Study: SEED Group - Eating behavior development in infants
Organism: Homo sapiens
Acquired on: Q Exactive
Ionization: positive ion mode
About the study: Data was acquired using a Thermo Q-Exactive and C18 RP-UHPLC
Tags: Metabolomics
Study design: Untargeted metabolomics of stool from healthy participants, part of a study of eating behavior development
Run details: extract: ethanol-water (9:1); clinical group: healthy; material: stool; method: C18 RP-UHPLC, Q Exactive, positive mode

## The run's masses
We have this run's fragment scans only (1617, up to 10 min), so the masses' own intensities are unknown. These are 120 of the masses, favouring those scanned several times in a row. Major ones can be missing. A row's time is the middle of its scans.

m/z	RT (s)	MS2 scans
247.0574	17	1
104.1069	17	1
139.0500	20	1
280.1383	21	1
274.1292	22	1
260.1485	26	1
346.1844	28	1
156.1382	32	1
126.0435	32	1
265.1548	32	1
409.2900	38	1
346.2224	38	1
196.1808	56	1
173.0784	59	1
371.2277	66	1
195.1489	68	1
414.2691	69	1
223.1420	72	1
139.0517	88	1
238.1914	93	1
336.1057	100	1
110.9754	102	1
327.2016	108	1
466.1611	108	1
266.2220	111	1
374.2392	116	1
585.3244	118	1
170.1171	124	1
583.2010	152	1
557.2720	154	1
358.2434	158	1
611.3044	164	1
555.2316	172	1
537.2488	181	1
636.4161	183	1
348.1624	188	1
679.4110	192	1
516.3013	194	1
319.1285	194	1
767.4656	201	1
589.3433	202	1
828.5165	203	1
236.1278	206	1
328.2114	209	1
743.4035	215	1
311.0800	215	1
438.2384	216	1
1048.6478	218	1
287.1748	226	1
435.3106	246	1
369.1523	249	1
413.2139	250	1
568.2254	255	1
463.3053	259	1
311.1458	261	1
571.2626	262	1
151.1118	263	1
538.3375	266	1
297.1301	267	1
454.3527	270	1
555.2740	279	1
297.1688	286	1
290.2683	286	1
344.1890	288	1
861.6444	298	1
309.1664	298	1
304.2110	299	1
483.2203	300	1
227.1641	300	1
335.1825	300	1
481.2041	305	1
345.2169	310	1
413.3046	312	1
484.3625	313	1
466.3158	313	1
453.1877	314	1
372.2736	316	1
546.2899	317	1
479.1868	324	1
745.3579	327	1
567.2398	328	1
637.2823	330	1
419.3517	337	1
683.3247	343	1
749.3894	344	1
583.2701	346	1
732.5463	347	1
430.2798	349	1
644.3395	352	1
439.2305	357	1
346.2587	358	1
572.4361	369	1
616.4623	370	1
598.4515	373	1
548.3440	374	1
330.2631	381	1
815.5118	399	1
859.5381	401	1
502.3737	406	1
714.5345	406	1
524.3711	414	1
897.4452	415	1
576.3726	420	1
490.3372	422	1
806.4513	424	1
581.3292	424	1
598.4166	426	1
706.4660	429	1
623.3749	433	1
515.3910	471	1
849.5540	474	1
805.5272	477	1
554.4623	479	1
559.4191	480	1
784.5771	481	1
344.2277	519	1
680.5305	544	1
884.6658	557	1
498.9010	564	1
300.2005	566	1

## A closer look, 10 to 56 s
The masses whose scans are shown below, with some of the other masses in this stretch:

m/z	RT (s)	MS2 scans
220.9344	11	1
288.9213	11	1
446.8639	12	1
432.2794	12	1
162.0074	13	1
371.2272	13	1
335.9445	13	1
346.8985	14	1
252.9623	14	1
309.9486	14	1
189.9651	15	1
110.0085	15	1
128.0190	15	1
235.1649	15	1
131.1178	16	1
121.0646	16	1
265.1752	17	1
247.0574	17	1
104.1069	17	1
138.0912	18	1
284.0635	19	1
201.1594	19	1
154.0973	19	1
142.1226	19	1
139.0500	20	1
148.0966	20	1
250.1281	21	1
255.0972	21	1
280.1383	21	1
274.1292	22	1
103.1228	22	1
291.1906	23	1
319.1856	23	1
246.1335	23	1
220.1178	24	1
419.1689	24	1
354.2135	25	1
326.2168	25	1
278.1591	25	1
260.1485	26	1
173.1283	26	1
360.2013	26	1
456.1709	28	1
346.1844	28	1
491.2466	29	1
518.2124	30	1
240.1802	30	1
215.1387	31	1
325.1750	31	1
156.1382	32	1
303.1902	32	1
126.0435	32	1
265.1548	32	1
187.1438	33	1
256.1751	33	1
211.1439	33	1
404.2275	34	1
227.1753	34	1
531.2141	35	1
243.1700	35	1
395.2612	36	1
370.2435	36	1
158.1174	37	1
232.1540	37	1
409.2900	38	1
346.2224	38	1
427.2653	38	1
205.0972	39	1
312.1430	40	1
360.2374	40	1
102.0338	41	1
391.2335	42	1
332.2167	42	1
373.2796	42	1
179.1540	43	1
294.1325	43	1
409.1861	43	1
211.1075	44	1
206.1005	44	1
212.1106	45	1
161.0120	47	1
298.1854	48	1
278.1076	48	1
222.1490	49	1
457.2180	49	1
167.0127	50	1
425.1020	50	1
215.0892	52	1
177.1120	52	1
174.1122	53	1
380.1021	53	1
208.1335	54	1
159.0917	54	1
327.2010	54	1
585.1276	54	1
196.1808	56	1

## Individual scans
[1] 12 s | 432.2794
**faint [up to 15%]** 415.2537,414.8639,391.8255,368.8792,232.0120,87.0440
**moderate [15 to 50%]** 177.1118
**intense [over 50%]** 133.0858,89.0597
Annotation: Likely Nonaethylene glycol, OCCOCCOCCOCCOCCOCCOCCOCCOCCO (C18H38O10, [M+NH4]+). Likely class: Organooxygen compounds.
Ranked candidates for C18H38O10 [M+NH4]+: Nonaethylene glycol, OCCOCCOCCOCCOCCOCCOCCOCCOCCO 0.87; none of these 0.13
Fragment ions: m/z 89.0597 C4H9O2+; m/z 177.1118 C8H17O4+; m/z 415.2537 C18H39O10+

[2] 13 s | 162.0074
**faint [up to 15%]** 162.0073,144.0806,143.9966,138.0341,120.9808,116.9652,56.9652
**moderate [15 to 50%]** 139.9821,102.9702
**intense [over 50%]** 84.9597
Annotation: Likely metal adduct ion.

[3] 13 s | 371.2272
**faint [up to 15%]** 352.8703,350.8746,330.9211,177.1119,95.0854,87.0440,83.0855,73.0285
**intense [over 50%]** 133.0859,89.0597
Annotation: Likely Octaethylene glycol, OCCOCCOCCOCCOCCOCCOCCOCCO (C16H34O9, [M+H]+). Likely class: Organooxygen compounds.
Ranked candidates for C16H34O9 [M+H]+: Octaethylene glycol, OCCOCCOCCOCCOCCOCCOCCOCCO 0.89; none of these 0.11
Fragment ions: m/z 87.0440 C4H7O2+; m/z 89.0597 C4H9O2+; m/z 95.0854 C7H11+; m/z 177.1119 C8H17O4+

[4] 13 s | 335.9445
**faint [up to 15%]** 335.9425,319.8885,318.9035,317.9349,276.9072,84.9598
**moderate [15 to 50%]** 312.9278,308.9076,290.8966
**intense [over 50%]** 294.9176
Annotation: Likely inorganic or metal-containing ion.

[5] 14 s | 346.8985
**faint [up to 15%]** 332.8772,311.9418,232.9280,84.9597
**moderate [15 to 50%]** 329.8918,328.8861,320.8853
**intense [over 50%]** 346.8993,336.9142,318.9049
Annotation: Likely inorganic or metal-containing ion.

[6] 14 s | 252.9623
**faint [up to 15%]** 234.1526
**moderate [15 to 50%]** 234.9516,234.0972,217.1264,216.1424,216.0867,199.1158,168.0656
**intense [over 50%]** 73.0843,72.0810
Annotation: Likely inorganic or metal-containing ion. This scan alone may not settle the call.

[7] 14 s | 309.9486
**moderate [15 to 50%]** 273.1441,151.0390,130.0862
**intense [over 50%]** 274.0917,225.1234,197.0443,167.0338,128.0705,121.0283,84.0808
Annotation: Likely inorganic or metal-containing ion. This scan alone may not settle the call.

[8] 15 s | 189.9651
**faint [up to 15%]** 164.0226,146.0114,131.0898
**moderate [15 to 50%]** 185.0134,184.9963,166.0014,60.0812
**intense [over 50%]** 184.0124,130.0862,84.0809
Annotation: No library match. No formula scored well.

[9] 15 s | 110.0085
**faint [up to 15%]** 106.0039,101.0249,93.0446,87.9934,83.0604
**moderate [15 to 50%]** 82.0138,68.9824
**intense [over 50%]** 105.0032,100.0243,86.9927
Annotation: Probably not a sample metabolite as such: magnesium adduct ion, MgC3H4NO2+.

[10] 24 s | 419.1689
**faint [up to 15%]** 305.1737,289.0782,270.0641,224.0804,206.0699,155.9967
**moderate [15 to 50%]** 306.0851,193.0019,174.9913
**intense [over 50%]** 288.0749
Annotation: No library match. No formula scored well.

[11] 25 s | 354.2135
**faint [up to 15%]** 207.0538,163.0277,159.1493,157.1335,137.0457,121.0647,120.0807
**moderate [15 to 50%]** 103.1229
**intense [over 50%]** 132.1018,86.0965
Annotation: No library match. Candidate ion formulas, none certain: C16H28N5O4+ 0.27. Small ions: 157.1335 C8H17N2O+, 137.0457 C5H5N4O+, 132.1018 C6H14NO2+, 121.0647 C8H9O+, 103.1229 C5H15N2+, 86.0965 C5H12N+. Possible markers: 86.0965 (leucine or isoleucine immonium).

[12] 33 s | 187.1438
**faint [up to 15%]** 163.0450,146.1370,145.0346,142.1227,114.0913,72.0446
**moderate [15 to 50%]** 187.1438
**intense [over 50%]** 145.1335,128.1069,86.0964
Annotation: C9H18N2O2, seen as [M+H]+. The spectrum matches N-(5-acetamidopentyl)acetamide, CC(=O)NCCCCCNC(C)=O (MSI level 2). (Carboxylic acids and derivatives).
Fragment ions: m/z 72.0446 C3H6NO+; m/z 86.0964 C5H12N+; m/z 114.0913 C6H12NO+; m/z 128.1069 C7H14NO+; m/z 145.1335 C7H17N2O+; m/z 187.1438 C9H19N2O2+ (precursor)

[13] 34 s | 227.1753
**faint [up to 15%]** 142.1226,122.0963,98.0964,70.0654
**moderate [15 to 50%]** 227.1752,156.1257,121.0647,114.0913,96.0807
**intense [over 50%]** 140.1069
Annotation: The ion is C12H23N2O2+.
Fragment ions: m/z 70.0654 C4H8N+; m/z 96.0807 C6H10N+; m/z 98.0964 C6H12N+; m/z 114.0913 C6H12NO+; m/z 121.0647 C8H9O+; m/z 122.0963 C8H12N+; m/z 140.1069 C8H14NO+; m/z 142.1226 C8H16NO+; m/z 227.1752 C12H23N2O2+ (precursor)

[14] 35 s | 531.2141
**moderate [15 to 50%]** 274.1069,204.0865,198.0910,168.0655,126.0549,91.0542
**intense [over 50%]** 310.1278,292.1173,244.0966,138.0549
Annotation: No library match. No formula scored well. Small ions: 168.0655 C8H10NO3+, 138.0549 C7H8NO2+, 126.0549 C6H8NO2+, 91.0542 C7H7+. Possible markers: 91.0542 (benzyl or tropylium).

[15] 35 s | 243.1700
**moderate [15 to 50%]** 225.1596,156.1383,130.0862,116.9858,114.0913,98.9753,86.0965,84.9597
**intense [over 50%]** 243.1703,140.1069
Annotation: Ion C12H23N2O3+, likely [M+H]+ of C12H22N2O3; structure open.
Ranked candidates for C12H22N2O3 [M+H]+: 2-(3-piperidin-4-ylpropanoylamino)butanoic acid, CCC(NC(=O)CCC1CCNCC1)C(=O)O 0.08; 4-(3-piperidin-4-ylpropanoylamino)butanoic acid, O=C(O)CCCNC(=O)CCC1CCNCC1 0.06; none of these 0.86
Fragment ions: m/z 86.0965 C5H12N+; m/z 114.0913 C6H12NO+; m/z 130.0862 C6H12NO2+; m/z 140.1069 C8H14NO+; m/z 156.1383 C9H18NO+; m/z 225.1596 C12H21N2O2+; m/z 243.1703 C12H23N2O3+ (precursor)

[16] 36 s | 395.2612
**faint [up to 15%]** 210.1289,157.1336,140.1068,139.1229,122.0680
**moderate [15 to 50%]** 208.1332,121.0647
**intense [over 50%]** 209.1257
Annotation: Elutes with scan 12, and together they fit one molecule, C9H18N2O2, as [M+H]+ there and [2M+Na]+ here. That would make the ion C18H36N4NaO4+.
Fragment ions: m/z 121.0647 C8H9O+; m/z 157.1336 C8H17N2O+; m/z 208.1332 C12H18NO2+; m/z 209.1257 C9H18N2NaO2+

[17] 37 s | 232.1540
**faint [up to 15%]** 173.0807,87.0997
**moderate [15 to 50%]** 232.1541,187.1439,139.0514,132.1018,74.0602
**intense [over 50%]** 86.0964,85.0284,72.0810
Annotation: Level 3: CAR 4:0 | C11H21NO4 | [M+H]+. Branching and the place of the chain on the backbone are not determined.
Fragment ions: m/z 72.0810 C4H10N+; m/z 74.0602 C3H8NO+; m/z 85.0284 C4H5O2+; m/z 86.0964 C5H12N+; m/z 132.1018 C6H14NO2+; m/z 173.0807 C8H13O4+; m/z 232.1541 C11H22NO4+ (precursor)

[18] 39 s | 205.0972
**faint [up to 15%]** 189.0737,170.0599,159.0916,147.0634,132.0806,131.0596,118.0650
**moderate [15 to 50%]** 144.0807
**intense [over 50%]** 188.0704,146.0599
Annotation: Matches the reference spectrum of Tryptophan. Formula C11H12N2O2, ion [M+H]+, structure NC(Cc1c[nH]c2ccccc12)C(=O)O. The spectrum does not separate it from O=C(O)CNCc1c[nH]c2ccccc12. Compound class: Organoheterocyclic compounds > Indoles and derivatives.
Fragment ions: m/z 118.0650 C8H8N+; m/z 132.0806 C9H10N+; m/z 144.0807 C10H10N+; m/z 146.0599 C9H8NO+; m/z 159.0916 C10H11N2+; m/z 170.0599 C11H8NO+; m/z 188.0704 C11H10NO2+

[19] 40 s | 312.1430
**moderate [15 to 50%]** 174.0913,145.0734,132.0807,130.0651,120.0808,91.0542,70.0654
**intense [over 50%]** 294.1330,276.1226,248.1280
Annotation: Ion C15H22NO6+, likely [M+H]+ of C15H21NO6; structure open.
Ranked candidates for C15H21NO6 [M+H]+: CC1OC(O)(CNC(Cc2ccccc2)C(=O)O)C(O)C1O (in silico) 0.13; none of these 0.87
Fragment ions: m/z 70.0654 C4H8N+; m/z 91.0542 C7H7+; m/z 120.0808 C8H10N+; m/z 130.0651 C9H8N+; m/z 132.0807 C9H10N+; m/z 174.0913 C11H12NO+; m/z 248.1280 C14H18NO3+; m/z 276.1226 C15H18NO4+; m/z 294.1330 C15H20NO5+

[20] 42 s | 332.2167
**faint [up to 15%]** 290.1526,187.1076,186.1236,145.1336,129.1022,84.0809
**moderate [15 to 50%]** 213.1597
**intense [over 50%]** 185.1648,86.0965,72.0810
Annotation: Ion C15H30N3O5+, likely [M+H]+ of C15H29N3O5; structure open.
Ranked candidates for C15H29N3O5 [M+H]+: Leu-Val-Thr, CC(C)CC(N)C(=O)NC(C(=O)NC(C(=O)O)C(C)O)C(C)C 0.09; Ile-Val-Thr, CCC(C)C(N)C(=O)NC(C(=O)NC(C(=O)O)C(C)O)C(C)C 0.03; none of these 0.88
Fragment ions: m/z 72.0810 C4H10N+; m/z 84.0809 C5H10N+; m/z 86.0965 C5H12N+; m/z 129.1022 C6H13N2O+; m/z 145.1336 C7H17N2O+; m/z 185.1648 C10H21N2O+; m/z 186.1236 C8H16N3O2+; m/z 187.1076 C8H15N2O3+; m/z 213.1597 C11H21N2O2+

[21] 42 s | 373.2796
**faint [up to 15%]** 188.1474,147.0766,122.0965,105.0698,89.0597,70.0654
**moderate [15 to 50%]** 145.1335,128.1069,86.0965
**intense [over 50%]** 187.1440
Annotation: The ion is C18H37N4O4+. Likely class: Carboxylic acids and derivatives.
Fragment ions: m/z 70.0654 C4H8N+; m/z 86.0965 C5H12N+; m/z 105.0698 C8H9+; m/z 122.0965 C8H12N+; m/z 128.1069 C7H14NO+; m/z 145.1335 C7H17N2O+; m/z 147.0766 C5H11N2O3+; m/z 187.1440 C9H19N2O2+

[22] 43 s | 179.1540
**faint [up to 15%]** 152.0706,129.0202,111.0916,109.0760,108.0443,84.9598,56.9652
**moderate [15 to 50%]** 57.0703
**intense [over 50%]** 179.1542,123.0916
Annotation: The ion is C11H19N2+.
Fragment ions: m/z 57.0703 C4H9+; m/z 109.0760 C6H9N2+; m/z 111.0916 C6H11N2+; m/z 123.0916 C7H11N2+; m/z 179.1542 C11H19N2+ (precursor)

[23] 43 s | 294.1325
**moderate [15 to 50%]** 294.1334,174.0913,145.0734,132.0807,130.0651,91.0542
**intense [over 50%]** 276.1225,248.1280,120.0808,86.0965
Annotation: Comes out with scan 19, and the two masses fit one molecule, C15H21NO6, as [M+H]+ there and [M+H-H2O]+ here. So this ion is probably C15H20NO5+.
Fragment ions: m/z 86.0965 C5H12N+; m/z 91.0542 C7H7+; m/z 120.0808 C8H10N+; m/z 130.0651 C9H8N+; m/z 132.0807 C9H10N+; m/z 174.0913 C11H12NO+; m/z 248.1280 C14H18NO3+; m/z 276.1225 C15H18NO4+; m/z 294.1334 C15H20NO5+ (precursor)

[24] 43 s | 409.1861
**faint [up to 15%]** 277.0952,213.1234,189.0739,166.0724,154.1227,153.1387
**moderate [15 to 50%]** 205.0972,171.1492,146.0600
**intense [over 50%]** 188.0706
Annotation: Comes out with scan 18, and the two masses fit one molecule, C11H12N2O2, as [M+H]+ there and [2M+H]+ here. That would make the ion C22H25N4O4+.
Fragment ions: m/z 146.0600 C9H8NO+; m/z 153.1387 C9H17N2+; m/z 188.0706 C11H10NO2+; m/z 205.0972 C11H13N2O2+

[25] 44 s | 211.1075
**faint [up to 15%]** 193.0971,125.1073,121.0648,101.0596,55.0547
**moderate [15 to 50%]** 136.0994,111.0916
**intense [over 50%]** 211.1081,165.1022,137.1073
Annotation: Ion C10H15N2O3+, likely [M+H]+ of C10H14N2O3; structure open.
Fragment ions: m/z 55.0547 C4H7+; m/z 101.0596 C5H9O2+; m/z 111.0916 C6H11N2+; m/z 121.0648 C8H9O+; m/z 125.1073 C7H13N2+; m/z 136.0994 C8H12N2+•; m/z 137.1073 C8H13N2+; m/z 165.1022 C9H13N2O+; m/z 193.0971 C10H13N2O2+; m/z 211.1081 C10H15N2O3+ (precursor)

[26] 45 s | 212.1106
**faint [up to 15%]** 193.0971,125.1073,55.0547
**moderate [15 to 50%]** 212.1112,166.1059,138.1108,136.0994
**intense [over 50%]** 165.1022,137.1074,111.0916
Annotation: Ion C10H15N2O3+, likely [M+H]+ of C10H14N2O3; structure open. The selected precursor is its M+1 isotope peak.

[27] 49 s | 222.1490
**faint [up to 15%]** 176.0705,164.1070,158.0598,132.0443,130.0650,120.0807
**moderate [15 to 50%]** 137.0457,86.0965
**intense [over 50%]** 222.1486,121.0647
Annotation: The ion is C13H20NO2+.
Fragment ions: m/z 86.0965 C5H12N+; m/z 120.0807 C8H10N+; m/z 121.0647 C8H9O+; m/z 164.1070 C10H14NO+; m/z 222.1486 C13H20NO2+ (precursor)

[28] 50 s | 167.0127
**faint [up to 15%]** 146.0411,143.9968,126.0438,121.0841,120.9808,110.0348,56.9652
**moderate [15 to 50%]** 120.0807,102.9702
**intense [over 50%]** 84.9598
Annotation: Probably not a sample metabolite as such: calcium adduct ion, CaC5H7N2O2+.

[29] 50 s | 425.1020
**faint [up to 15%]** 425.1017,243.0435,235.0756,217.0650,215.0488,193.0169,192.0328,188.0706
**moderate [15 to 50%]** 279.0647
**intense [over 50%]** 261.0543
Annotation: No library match. Candidate ion formulas, none certain: C18H21N2O8S+ 0.38.

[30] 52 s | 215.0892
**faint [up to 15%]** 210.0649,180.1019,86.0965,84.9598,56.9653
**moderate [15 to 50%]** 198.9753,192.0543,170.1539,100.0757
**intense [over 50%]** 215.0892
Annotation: Likely inorganic or metal-containing ion. This scan alone may not settle the call.

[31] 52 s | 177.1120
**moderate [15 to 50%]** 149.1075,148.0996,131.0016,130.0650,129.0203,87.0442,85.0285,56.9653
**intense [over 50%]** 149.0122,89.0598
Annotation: The ion at 89.0598 would be the monomer if this is a proton-bound dimer. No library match. No formula scored well. Small ions: 149.1075 C9H13N2+, 130.0650 C9H8N+, 89.0598 C4H9O2+, 87.0442 C4H7O2+. Possible markers: 130.0650 (indole methylene), 89.0598 (polyethylene glycol unit).

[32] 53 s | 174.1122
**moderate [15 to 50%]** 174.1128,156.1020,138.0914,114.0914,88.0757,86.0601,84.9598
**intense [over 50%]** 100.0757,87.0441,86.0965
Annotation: Ion C8H16NO3+, likely [M+H]+ of C8H15NO3; structure open.
Fragment ions: m/z 86.0601 C4H8NO+; m/z 86.0965 C5H12N+; m/z 87.0441 C4H7O2+; m/z 88.0757 C4H10NO+; m/z 100.0757 C5H10NO+; m/z 114.0914 C6H12NO+; m/z 138.0914 C8H12NO+; m/z 156.1020 C8H14NO2+; m/z 174.1128 C8H16NO3+ (precursor)

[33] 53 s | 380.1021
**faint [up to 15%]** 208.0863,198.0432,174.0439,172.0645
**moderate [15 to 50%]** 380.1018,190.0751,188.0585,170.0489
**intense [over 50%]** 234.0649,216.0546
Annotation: Probably not a sample metabolite as such: calcium adduct ion, CaC16H22NO7+.

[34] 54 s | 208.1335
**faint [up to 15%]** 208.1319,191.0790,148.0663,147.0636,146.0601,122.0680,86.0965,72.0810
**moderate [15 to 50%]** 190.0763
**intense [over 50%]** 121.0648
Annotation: The ion is C12H18NO2+.
Fragment ions: m/z 72.0810 C4H10N+; m/z 86.0965 C5H12N+; m/z 121.0648 C8H9O+; m/z 146.0601 C9H8NO+; m/z 208.1319 C12H18NO2+ (precursor)

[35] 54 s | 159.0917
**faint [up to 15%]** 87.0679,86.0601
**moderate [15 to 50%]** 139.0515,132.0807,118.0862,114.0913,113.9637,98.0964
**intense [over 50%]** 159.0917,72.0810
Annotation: Ion formula probably C10H11N2+.

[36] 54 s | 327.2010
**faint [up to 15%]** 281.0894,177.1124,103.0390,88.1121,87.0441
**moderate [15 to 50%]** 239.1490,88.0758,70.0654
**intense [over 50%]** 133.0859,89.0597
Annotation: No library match. No formula scored well. Small ions: 103.0390 C4H7O3+, 89.0597 C4H9O2+, 88.1121 C5H14N+, 88.0758 C4H10NO+, 87.0441 C4H7O2+, 70.0654 C4H8N+. Possible markers: 89.0597 (polyethylene glycol unit), 70.0654 (proline immonium).

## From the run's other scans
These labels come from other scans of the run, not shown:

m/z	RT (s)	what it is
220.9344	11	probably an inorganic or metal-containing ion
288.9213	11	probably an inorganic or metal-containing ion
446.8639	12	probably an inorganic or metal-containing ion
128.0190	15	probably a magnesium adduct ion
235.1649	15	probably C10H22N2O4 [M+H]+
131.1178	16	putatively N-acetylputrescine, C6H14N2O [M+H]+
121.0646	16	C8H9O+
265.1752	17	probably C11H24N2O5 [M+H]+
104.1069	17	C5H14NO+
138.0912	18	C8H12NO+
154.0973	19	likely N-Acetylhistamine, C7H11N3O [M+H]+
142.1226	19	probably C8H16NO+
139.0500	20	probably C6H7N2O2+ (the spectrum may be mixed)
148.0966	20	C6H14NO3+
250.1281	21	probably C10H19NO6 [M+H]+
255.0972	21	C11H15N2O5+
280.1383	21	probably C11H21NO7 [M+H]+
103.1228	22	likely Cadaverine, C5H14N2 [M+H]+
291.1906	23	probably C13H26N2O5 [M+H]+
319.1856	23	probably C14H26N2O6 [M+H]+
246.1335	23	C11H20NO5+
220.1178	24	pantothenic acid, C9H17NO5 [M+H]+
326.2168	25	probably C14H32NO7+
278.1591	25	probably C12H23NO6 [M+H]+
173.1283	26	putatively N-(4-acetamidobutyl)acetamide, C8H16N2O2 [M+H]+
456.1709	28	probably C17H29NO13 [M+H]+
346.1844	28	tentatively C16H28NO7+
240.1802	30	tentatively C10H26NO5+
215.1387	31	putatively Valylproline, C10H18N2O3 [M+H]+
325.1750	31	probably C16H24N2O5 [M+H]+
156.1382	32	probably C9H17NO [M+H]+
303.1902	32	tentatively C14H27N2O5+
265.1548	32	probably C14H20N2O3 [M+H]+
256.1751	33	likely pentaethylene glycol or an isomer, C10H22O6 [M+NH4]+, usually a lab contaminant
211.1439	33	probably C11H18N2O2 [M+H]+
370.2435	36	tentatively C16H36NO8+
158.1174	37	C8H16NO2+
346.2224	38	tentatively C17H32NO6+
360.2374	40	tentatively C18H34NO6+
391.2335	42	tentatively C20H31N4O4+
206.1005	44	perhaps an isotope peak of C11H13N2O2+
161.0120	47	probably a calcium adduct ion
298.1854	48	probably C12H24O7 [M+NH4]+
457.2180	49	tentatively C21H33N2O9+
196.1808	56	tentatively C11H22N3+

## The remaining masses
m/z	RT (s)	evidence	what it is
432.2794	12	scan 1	likely Nonaethylene glycol, C18H38O10 [M+NH4]+, usually a lab contaminant
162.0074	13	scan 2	probably a metal adduct ion
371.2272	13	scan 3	likely Octaethylene glycol, C16H34O9 [M+H]+, usually a lab contaminant
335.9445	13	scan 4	probably an inorganic or metal-containing ion
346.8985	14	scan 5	probably an inorganic or metal-containing ion
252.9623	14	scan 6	probably an inorganic or metal-containing ion
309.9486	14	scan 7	probably an inorganic or metal-containing ion
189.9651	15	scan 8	unlabelled
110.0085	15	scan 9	probably a magnesium adduct ion
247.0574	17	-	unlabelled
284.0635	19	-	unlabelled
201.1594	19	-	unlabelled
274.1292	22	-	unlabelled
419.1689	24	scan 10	unlabelled
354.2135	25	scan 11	unlabelled
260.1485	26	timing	probably [M+H-H2O]+ of the molecule that gives 278.1591 (C12H23NO6)
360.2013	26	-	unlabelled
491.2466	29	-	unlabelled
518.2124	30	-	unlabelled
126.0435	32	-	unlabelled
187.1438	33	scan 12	putatively N-(5-acetamidopentyl)acetamide, C9H18N2O2 [M+H]+
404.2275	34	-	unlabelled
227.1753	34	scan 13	C12H23N2O2+
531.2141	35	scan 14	unlabelled
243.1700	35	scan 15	probably C12H22N2O3 [M+H]+
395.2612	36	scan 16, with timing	probably [2M+Na]+ of the molecule that gives 187.1438 (putatively N-(5-acetamidopentyl)acetamide)
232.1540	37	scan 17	CAR 4:0, C11H21NO4 [M+H]+
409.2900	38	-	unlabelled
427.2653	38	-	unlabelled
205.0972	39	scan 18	putatively Tryptophan or an isomer, C11H12N2O2 [M+H]+
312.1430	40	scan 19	probably C15H21NO6 [M+H]+
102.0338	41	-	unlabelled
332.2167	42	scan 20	probably C15H29N3O5 [M+H]+
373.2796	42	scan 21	C18H37N4O4+
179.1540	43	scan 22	C11H19N2+
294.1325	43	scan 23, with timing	probably [M+H-H2O]+ of the molecule that gives 312.1430 (C15H21NO6)
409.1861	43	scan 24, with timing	probably [2M+H]+ of the molecule that gives 205.0972 (putatively Tryptophan or an isomer)
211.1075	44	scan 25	probably C10H14N2O3 [M+H]+
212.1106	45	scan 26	perhaps an isotope peak of C10H15N2O3+
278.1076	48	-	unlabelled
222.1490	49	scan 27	C13H20NO2+
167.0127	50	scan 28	probably a calcium adduct ion
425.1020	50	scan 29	unlabelled
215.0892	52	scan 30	probably an inorganic or metal-containing ion
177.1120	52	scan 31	unlabelled
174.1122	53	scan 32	probably C8H15NO3 [M+H]+
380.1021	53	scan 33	probably a calcium adduct ion
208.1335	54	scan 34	C12H18NO2+
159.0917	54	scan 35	tentatively C10H11N2+
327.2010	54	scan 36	unlabelled
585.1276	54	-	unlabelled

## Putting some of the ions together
- At 25 s, 2 masses probably come from one molecule, C12H23NO6: 278.1591 [M+H]+ and 260.1485 [M+H-H2O]+.
- At 33 s, 2 masses probably come from one molecule, putatively N-(5-acetamidopentyl)acetamide (C9H18N2O2): 187.1438 [M+H]+ and 395.2612 [2M+Na]+.
- At 39 s, 2 masses probably come from one molecule, putatively Tryptophan or an isomer (C11H12N2O2): 205.0972 [M+H]+ and 409.1861 [2M+H]+.
- At 40 s, 2 masses probably come from one molecule, C15H21NO6: 312.1430 [M+H]+ and 294.1325 [M+H-H2O]+.